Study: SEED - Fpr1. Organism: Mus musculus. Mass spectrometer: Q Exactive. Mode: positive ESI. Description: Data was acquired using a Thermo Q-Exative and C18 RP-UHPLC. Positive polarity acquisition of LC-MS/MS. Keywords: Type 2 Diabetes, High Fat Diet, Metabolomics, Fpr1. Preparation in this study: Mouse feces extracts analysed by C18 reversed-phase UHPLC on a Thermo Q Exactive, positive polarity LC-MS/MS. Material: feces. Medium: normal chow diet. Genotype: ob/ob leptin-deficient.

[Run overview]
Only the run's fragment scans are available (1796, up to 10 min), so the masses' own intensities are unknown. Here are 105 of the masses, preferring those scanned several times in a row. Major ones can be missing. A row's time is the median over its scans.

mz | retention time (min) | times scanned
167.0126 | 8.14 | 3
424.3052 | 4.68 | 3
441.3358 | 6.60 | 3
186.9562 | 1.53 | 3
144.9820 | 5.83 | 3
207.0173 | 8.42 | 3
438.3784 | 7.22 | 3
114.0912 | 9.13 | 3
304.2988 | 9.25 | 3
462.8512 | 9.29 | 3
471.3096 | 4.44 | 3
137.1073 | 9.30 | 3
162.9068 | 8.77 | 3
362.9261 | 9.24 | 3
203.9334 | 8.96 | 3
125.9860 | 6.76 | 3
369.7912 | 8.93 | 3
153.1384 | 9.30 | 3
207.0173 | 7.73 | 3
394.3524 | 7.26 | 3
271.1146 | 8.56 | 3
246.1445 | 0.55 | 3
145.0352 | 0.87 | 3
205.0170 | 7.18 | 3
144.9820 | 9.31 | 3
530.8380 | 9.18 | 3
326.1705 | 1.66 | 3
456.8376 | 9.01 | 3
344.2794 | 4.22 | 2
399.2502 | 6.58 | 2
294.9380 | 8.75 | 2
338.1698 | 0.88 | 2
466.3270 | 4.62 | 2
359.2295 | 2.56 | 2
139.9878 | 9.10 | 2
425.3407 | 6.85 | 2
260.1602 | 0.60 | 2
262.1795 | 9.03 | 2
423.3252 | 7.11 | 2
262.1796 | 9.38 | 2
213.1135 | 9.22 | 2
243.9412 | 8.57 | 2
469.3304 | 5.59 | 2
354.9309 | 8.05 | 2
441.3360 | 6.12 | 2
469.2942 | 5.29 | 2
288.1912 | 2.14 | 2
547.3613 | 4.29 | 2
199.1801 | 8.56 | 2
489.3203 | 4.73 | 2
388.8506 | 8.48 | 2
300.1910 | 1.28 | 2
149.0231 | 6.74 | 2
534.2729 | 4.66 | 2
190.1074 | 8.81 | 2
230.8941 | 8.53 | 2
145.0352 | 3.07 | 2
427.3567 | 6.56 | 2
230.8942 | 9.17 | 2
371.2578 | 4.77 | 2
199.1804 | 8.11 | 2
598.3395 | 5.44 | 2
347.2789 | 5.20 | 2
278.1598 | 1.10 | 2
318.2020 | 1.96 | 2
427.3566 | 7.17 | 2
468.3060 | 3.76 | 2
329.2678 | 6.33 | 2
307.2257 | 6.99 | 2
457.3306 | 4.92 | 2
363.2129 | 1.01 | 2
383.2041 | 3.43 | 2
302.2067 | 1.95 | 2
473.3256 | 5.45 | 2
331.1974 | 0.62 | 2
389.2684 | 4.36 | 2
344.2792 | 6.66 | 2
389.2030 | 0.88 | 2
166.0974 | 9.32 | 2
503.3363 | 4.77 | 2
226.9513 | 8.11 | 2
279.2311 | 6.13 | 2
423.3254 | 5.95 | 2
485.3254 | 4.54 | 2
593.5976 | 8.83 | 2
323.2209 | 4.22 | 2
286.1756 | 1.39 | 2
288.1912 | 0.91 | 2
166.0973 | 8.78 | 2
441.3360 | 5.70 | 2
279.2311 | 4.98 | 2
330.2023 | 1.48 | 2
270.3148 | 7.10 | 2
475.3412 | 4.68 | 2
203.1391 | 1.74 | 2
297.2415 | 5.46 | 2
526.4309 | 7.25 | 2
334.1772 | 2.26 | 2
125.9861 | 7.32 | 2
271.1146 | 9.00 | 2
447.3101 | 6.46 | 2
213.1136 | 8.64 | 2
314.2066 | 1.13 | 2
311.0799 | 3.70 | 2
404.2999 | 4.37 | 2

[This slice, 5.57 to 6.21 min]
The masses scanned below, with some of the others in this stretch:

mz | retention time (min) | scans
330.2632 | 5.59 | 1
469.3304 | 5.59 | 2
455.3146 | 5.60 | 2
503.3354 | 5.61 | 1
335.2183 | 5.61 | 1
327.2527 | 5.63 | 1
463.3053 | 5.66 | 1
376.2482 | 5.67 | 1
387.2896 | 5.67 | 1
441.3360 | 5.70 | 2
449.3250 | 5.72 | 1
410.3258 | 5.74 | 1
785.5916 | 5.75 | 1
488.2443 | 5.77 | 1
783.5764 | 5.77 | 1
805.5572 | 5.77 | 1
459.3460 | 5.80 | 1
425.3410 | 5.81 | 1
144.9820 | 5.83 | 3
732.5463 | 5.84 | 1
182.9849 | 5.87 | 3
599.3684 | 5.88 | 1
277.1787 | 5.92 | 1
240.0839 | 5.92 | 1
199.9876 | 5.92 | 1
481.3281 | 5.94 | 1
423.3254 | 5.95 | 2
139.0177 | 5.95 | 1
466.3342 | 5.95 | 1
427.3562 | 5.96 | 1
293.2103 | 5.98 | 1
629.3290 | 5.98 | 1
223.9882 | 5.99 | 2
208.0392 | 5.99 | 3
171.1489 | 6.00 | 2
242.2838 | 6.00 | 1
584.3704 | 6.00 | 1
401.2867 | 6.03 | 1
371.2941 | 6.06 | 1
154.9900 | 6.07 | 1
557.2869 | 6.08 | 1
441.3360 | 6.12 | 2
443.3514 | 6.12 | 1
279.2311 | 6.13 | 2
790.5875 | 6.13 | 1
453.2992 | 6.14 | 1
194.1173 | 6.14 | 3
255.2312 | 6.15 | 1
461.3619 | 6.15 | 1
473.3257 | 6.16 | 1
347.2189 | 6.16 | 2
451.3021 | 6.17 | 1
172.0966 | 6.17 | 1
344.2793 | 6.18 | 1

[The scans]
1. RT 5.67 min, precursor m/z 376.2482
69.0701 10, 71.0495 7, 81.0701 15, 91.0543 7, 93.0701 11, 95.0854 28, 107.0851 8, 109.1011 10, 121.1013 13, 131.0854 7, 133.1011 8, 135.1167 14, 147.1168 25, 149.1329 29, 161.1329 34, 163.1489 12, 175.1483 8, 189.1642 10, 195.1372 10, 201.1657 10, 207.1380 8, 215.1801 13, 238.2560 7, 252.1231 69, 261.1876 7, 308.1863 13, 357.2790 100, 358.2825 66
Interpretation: The ion is C22H34NO4+. This scan alone may not settle the call.
Peaks:
- m/z 69.0701 C5H9+
- m/z 71.0495 C4H7O+
- m/z 81.0701 C6H9+
- m/z 91.0543 C7H7+
- m/z 93.0701 C7H9+
- m/z 95.0854 C7H11+
- m/z 107.0851 C8H11+
- m/z 109.1011 C8H13+
- m/z 121.1013 C9H13+
- m/z 131.0854 C10H11+
- m/z 133.1011 C10H13+
- m/z 135.1167 C10H15+
- m/z 147.1168 C11H15+
- m/z 149.1329 C11H17+
- m/z 161.1329 C12H17+
- m/z 163.1489 C12H19+
- m/z 175.1483 C13H19+
- m/z 189.1642 C14H21+
- m/z 195.1372 C12H19O2+
- m/z 207.1380 C13H19O2+
- m/z 215.1801 C16H23+
- m/z 252.1231 C13H18NO4+
- m/z 308.1863 C17H26NO4+ (C5H8 lost)

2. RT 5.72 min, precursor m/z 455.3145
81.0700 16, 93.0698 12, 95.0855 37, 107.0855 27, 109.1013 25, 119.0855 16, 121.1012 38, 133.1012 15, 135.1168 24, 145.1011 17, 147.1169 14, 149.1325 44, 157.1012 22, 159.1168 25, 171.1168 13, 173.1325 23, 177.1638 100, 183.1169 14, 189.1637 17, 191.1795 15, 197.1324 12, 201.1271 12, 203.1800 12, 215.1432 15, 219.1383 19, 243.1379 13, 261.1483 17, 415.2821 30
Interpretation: The ion is C29H43O4+.
Peaks:
- m/z 81.0700 C6H9+
- m/z 93.0698 C7H9+
- m/z 95.0855 C7H11+
- m/z 107.0855 C8H11+
- m/z 109.1013 C8H13+
- m/z 119.0855 C9H11+
- m/z 121.1012 C9H13+
- m/z 133.1012 C10H13+
- m/z 135.1168 C10H15+
- m/z 145.1011 C11H13+
- m/z 147.1169 C11H15+
- m/z 149.1325 C11H17+
- m/z 157.1012 C12H13+
- m/z 159.1168 C12H15+
- m/z 171.1168 C13H15+
- m/z 173.1325 C13H17+
- m/z 177.1638 C13H21+
- m/z 183.1169 C14H15+
- m/z 189.1637 C14H21+
- m/z 191.1795 C14H23+
- m/z 197.1324 C15H17+
- m/z 201.1271 C14H17O+
- m/z 203.1800 C15H23+
- m/z 215.1432 C15H19O+
- m/z 219.1383 C14H19O2+
- m/z 243.1379 C16H19O2+
- m/z 261.1483 C16H21O3+
- m/z 415.2821 C26H39O4+ (C3H4 lost)

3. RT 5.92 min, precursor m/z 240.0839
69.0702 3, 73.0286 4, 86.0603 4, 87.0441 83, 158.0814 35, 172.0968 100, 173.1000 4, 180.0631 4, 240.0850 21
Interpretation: Ion formula probably C9H15NNaO5+. This ion alone may not settle the call.
Peaks:
- m/z 73.0286 C3H5O2+
- m/z 87.0441 C4H7O2+
- m/z 158.0814 C7H12NO3+ (C2H3NaO2 lost)
- m/z 172.0968 C8H14NO3+ (CHNaO2 lost)
- m/z 240.0850 C9H15NNaO5+ (precursor)

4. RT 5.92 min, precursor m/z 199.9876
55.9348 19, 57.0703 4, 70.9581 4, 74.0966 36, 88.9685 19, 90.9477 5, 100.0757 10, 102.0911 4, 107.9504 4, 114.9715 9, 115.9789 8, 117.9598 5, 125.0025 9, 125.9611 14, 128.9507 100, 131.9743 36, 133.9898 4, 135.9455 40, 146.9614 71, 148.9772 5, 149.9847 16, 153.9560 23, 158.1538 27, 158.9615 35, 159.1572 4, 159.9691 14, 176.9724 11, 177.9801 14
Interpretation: Likely inorganic or metal-containing ion.

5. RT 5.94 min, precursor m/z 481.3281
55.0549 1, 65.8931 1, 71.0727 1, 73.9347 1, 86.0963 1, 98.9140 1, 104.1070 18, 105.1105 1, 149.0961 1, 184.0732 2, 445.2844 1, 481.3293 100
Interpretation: The ion is C29H46NaO4+. This ion alone may not settle the call.

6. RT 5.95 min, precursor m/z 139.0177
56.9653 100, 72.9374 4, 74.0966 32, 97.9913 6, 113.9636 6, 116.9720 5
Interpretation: Likely inorganic or metal-containing ion.

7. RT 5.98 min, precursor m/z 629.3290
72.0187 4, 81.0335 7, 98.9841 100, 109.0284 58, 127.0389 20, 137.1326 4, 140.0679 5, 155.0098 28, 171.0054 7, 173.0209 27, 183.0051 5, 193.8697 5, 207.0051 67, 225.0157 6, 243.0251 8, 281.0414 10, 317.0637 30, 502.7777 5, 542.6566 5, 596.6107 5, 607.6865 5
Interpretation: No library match. Ranked ion formulas (unconfirmed): C28H54O13P+, score 0.63; C33H50NaO10+, score 0.16. The first would be C28H53O13P as [M+H]+. Assuming C28H54O13P+: assigned ions: 281.0414 C9H14O8P+, 243.0251 C6H12O8P+, 225.0157 C6H10O7P+, 207.0051 C6H8O6P+, 183.0051 C4H8O6P+, 173.0209 C3H10O6P+, 171.0054 C3H8O6P+, 155.0098 C3H8O5P+, 137.1326 C10H17+, 127.0389 C6H7O3+, 109.0284 C6H5O2+, 98.9841 H4O4P+, 81.0335 C5H5O+.

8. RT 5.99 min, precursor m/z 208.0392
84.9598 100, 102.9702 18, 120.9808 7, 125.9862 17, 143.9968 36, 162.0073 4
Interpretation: Reads as calcium adduct ion (CaC7H10N3O2+).

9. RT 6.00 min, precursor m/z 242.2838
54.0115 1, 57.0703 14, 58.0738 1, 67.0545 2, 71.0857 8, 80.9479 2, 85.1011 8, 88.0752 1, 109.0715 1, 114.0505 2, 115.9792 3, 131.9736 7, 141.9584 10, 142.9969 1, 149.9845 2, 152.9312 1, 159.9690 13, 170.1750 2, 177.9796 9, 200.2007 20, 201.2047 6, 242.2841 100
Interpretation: The ion is C16H36N+.

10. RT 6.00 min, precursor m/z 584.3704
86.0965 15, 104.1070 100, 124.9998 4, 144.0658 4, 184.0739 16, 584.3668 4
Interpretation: Ion formula probably C31H55NO7P+. Likely class: Glycerophospholipids.
Peaks:
- m/z 86.0965 C5H12N+
- m/z 104.1070 C5H14NO+
- m/z 184.0739 C5H15NO4P+
- m/z 584.3668 C31H55NO7P+ (precursor)

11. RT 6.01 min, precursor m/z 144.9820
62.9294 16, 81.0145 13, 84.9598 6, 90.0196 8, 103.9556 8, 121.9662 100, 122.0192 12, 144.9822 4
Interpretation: Likely inorganic or metal-containing ion.

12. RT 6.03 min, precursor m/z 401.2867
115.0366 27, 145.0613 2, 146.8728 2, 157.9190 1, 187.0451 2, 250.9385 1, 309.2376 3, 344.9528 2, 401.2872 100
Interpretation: Ion formula probably C20H42NaO6+. This scan alone may not settle the call.
Peaks:
- m/z 115.0366 C3H8NaO3+
- m/z 401.2872 C20H42NaO6+ (precursor)

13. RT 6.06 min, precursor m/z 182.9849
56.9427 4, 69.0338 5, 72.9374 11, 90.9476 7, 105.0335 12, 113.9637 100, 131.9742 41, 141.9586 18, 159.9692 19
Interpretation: Likely inorganic or metal-containing ion.

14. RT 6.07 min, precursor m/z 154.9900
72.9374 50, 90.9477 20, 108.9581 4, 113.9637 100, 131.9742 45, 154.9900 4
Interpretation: Likely inorganic or metal-containing ion.

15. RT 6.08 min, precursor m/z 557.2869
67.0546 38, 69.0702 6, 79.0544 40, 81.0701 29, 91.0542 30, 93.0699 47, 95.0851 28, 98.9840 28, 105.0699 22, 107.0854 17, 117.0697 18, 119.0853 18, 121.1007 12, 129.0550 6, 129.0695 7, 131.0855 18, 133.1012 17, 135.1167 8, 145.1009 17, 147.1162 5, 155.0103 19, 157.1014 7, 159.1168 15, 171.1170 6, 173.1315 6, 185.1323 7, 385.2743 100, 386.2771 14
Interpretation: Tentatively the lipid LPG 22:6 (C28H45O9P, [M+H]+).
Peaks:
- m/z 67.0546 C5H7+
- m/z 69.0702 C5H9+
- m/z 79.0544 C6H7+
- m/z 81.0701 C6H9+
- m/z 91.0542 C7H7+
- m/z 93.0699 C7H9+
- m/z 95.0851 C7H11+
- m/z 98.9840 H4O4P+
- m/z 105.0699 C8H9+
- m/z 107.0854 C8H11+
- m/z 117.0697 C9H9+
- m/z 119.0853 C9H11+
- m/z 121.1007 C9H13+
- m/z 129.0550 C6H9O3+
- m/z 129.0695 C10H9+
- m/z 131.0855 C10H11+
- m/z 133.1012 C10H13+
- m/z 135.1167 C10H15+
- m/z 145.1009 C11H13+
- m/z 147.1162 C11H15+
- m/z 155.0103 C3H8O5P+
- m/z 157.1014 C12H13+
- m/z 159.1168 C12H15+
- m/z 171.1170 C13H15+
- m/z 173.1315 C13H17+
- m/z 185.1323 C14H17+
- m/z 385.2743 C25H37O3+

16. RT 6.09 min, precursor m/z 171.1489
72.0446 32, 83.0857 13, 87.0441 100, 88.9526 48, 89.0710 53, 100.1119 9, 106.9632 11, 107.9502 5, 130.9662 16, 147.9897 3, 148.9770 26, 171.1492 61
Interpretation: Ion C9H19N2O+, likely [M+H]+ of C9H18N2O; structure open. Some main peaks are unassigned, so the spectrum may be mixed.

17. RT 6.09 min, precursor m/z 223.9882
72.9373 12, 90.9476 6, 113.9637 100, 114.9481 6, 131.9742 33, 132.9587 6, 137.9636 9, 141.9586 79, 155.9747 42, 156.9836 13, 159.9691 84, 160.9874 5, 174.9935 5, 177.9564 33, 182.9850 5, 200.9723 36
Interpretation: Likely inorganic or metal-containing ion.

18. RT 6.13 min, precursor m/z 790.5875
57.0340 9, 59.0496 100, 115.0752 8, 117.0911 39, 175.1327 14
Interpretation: [M+NH4]+ of C39H80O14, probably CC(O)COC(C)COC(C)COC(C)COC(C)COC(C)COC(C)COC(C)COC(C)COC(C)COC(C)COC(C)COC(C)CO. Likely class: Organooxygen compounds.
Peaks:
- m/z 57.0340 C3H5O+
- m/z 59.0496 C3H7O+
- m/z 115.0752 C6H11O2+
- m/z 117.0911 C6H13O2+
- m/z 175.1327 C9H19O3+
Ranked candidates for C39H80O14 [M+NH4]+:
- CC(O)COC(C)COC(C)COC(C)COC(C)COC(C)COC(C)COC(C)COC(C)COC(C)COC(C)COC(C)COC(C)CO 0.77
- not listed 0.23

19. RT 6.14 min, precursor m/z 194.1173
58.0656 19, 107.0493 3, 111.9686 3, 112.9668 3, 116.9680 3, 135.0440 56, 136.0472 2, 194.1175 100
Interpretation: Tentatively (4-carboxyphenyl)methyl-trimethylazanium, C[N+](C)(C)Cc1ccc(C(=O)O)cc1 (C11H16NO2, [M]+).
Peaks:
- m/z 58.0656 C3H8N+
- m/z 107.0493 C7H7O+ (C4H9NO lost)
- m/z 135.0440 C8H7O2+ (C3H9N lost)
- m/z 194.1175 C11H16NO2+ (precursor)
Ranked candidates for C11H16NO2 [M]+:
- (4-carboxyphenyl)methyl-trimethylazanium, C[N+](C)(C)Cc1ccc(C(=O)O)cc1 0.58
- (3-carboxyphenyl)methyl-trimethylazanium, C[N+](C)(C)Cc1cccc(C(=O)O)c1 0.06
- not listed 0.36

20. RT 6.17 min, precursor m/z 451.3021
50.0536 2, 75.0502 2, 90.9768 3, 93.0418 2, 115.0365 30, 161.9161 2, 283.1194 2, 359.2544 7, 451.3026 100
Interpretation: Ion C24H44NaO6+, likely [M+Na]+ of C24H44O6; structure open.
Peaks:
- m/z 115.0365 C3H8NaO3+
- m/z 359.2544 C21H36NaO3+ (C3H8O3 lost)
- m/z 451.3026 C24H44NaO6+ (precursor)
Ranked candidates for C24H44O6 [M+Na]+:
- Sorbitan monooleate, CCCCCCCCC=CCCCCCCCC(=O)OCC(O)C1OCC(O)C1O 0.28
- Triheptanoin, CCCCCCC(=O)OCC(COC(=O)CCCCCC)OC(=O)CCCCCC 0.06
- CCCCCCCCCCCCOC(=O)CCCC(=O)OCC1(CC)COCOC1 0.04
- not listed 0.62

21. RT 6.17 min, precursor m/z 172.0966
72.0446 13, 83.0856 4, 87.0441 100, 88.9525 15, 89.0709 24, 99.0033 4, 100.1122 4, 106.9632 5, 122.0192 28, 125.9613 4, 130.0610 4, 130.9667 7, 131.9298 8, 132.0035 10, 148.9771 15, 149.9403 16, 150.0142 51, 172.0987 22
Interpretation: Ion formula probably C8H14NO3+.

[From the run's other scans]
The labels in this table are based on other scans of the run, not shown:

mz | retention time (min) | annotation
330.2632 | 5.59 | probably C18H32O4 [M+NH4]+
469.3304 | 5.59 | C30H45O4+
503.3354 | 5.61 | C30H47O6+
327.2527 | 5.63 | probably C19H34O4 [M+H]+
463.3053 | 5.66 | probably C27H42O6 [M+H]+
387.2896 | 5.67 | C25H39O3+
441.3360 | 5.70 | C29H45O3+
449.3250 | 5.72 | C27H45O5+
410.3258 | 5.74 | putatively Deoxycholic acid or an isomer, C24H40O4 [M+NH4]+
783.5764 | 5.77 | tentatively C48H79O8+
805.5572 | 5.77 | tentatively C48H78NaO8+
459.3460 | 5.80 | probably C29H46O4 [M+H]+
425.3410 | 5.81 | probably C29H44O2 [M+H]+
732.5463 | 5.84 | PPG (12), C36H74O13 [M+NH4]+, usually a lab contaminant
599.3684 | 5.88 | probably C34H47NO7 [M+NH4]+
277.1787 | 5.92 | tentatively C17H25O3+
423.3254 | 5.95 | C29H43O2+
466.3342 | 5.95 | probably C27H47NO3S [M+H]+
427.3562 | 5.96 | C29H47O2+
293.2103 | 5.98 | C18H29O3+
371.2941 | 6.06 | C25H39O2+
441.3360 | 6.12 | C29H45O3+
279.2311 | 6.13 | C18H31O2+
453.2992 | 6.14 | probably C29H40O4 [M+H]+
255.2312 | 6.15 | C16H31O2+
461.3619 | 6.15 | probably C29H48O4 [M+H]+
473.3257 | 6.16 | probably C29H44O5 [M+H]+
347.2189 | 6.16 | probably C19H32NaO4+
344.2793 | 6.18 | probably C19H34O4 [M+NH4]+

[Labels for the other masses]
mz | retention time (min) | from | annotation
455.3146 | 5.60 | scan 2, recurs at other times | C29H43O4+ (perhaps background, or a peak's tail)
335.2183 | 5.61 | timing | probably [M+Na]+ of the molecule that gives 330.2632 (C18H32O4)
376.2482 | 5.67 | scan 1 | probably C22H34NO4+
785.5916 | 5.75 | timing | probably [2M+H]+ of the molecule that gives 410.3258 (putatively Deoxycholic acid or an isomer)
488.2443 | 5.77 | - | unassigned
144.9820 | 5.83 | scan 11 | probably an inorganic or metal-containing ion
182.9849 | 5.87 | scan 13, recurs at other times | probably an inorganic or metal-containing ion (perhaps background, or a peak's tail)
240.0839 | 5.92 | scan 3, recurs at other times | tentatively C9H15NNaO5+ (perhaps background, or a peak's tail)
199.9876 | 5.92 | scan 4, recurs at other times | probably an inorganic or metal-containing ion (perhaps background, or a peak's tail)
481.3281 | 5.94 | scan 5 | probably C29H46NaO4+
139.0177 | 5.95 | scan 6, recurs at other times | probably an inorganic or metal-containing ion (perhaps background, or a peak's tail)
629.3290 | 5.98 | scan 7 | unassigned
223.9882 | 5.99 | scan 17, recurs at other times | probably an inorganic or metal-containing ion (perhaps background, or a peak's tail)
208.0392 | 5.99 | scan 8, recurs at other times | probably a calcium adduct ion (perhaps background, or a peak's tail)
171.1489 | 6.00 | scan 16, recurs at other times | probably C9H18N2O [M+H]+ (the spectrum may be mixed) (perhaps background, or a peak's tail)
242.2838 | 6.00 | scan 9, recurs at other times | probably C16H36N+ (perhaps background, or a peak's tail)
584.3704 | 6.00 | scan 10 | tentatively C31H55NO7P+
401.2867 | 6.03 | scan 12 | tentatively C20H42NaO6+
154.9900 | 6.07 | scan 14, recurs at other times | probably an inorganic or metal-containing ion (perhaps background, or a peak's tail)
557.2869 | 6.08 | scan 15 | tentatively LPG 22:6, C28H45O9P [M+H]+
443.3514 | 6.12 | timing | probably [M+H-H2O]+ of the molecule that gives 461.3619 (C29H48O4)
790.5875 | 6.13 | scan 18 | likely CC(O)COC(C)COC(C)COC(C)COC(C)COC(C)COC(C)COC(C)COC(C)COC(C)COC(C)COC(C)COC(C)CO, C39H80O14 [M+NH4]+, usually a lab contaminant
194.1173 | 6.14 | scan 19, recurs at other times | tentatively (4-carboxyphenyl)methyl-trimethylazanium, C11H16NO2 [M]+, usually a lab contaminant (perhaps background, or a peak's tail)
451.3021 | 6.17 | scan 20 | probably C24H44O6 [M+Na]+
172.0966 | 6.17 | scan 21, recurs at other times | tentatively C8H14NO3+ (perhaps background, or a peak's tail)

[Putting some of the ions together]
- At 5.59 min, 2 masses probably come from one molecule, C18H32O4: 330.2632 [M+NH4]+ and 335.2183 [M+Na]+.
- At 5.74 min, 2 masses probably come from one molecule, putatively Deoxycholic acid or an isomer (C24H40O4): 410.3258 [M+NH4]+ and 785.5916 [2M+H]+.
- At 6.15 min, 2 masses probably come from one molecule, C29H48O4: 461.3619 [M+H]+ and 443.3514 [M+H-H2O]+.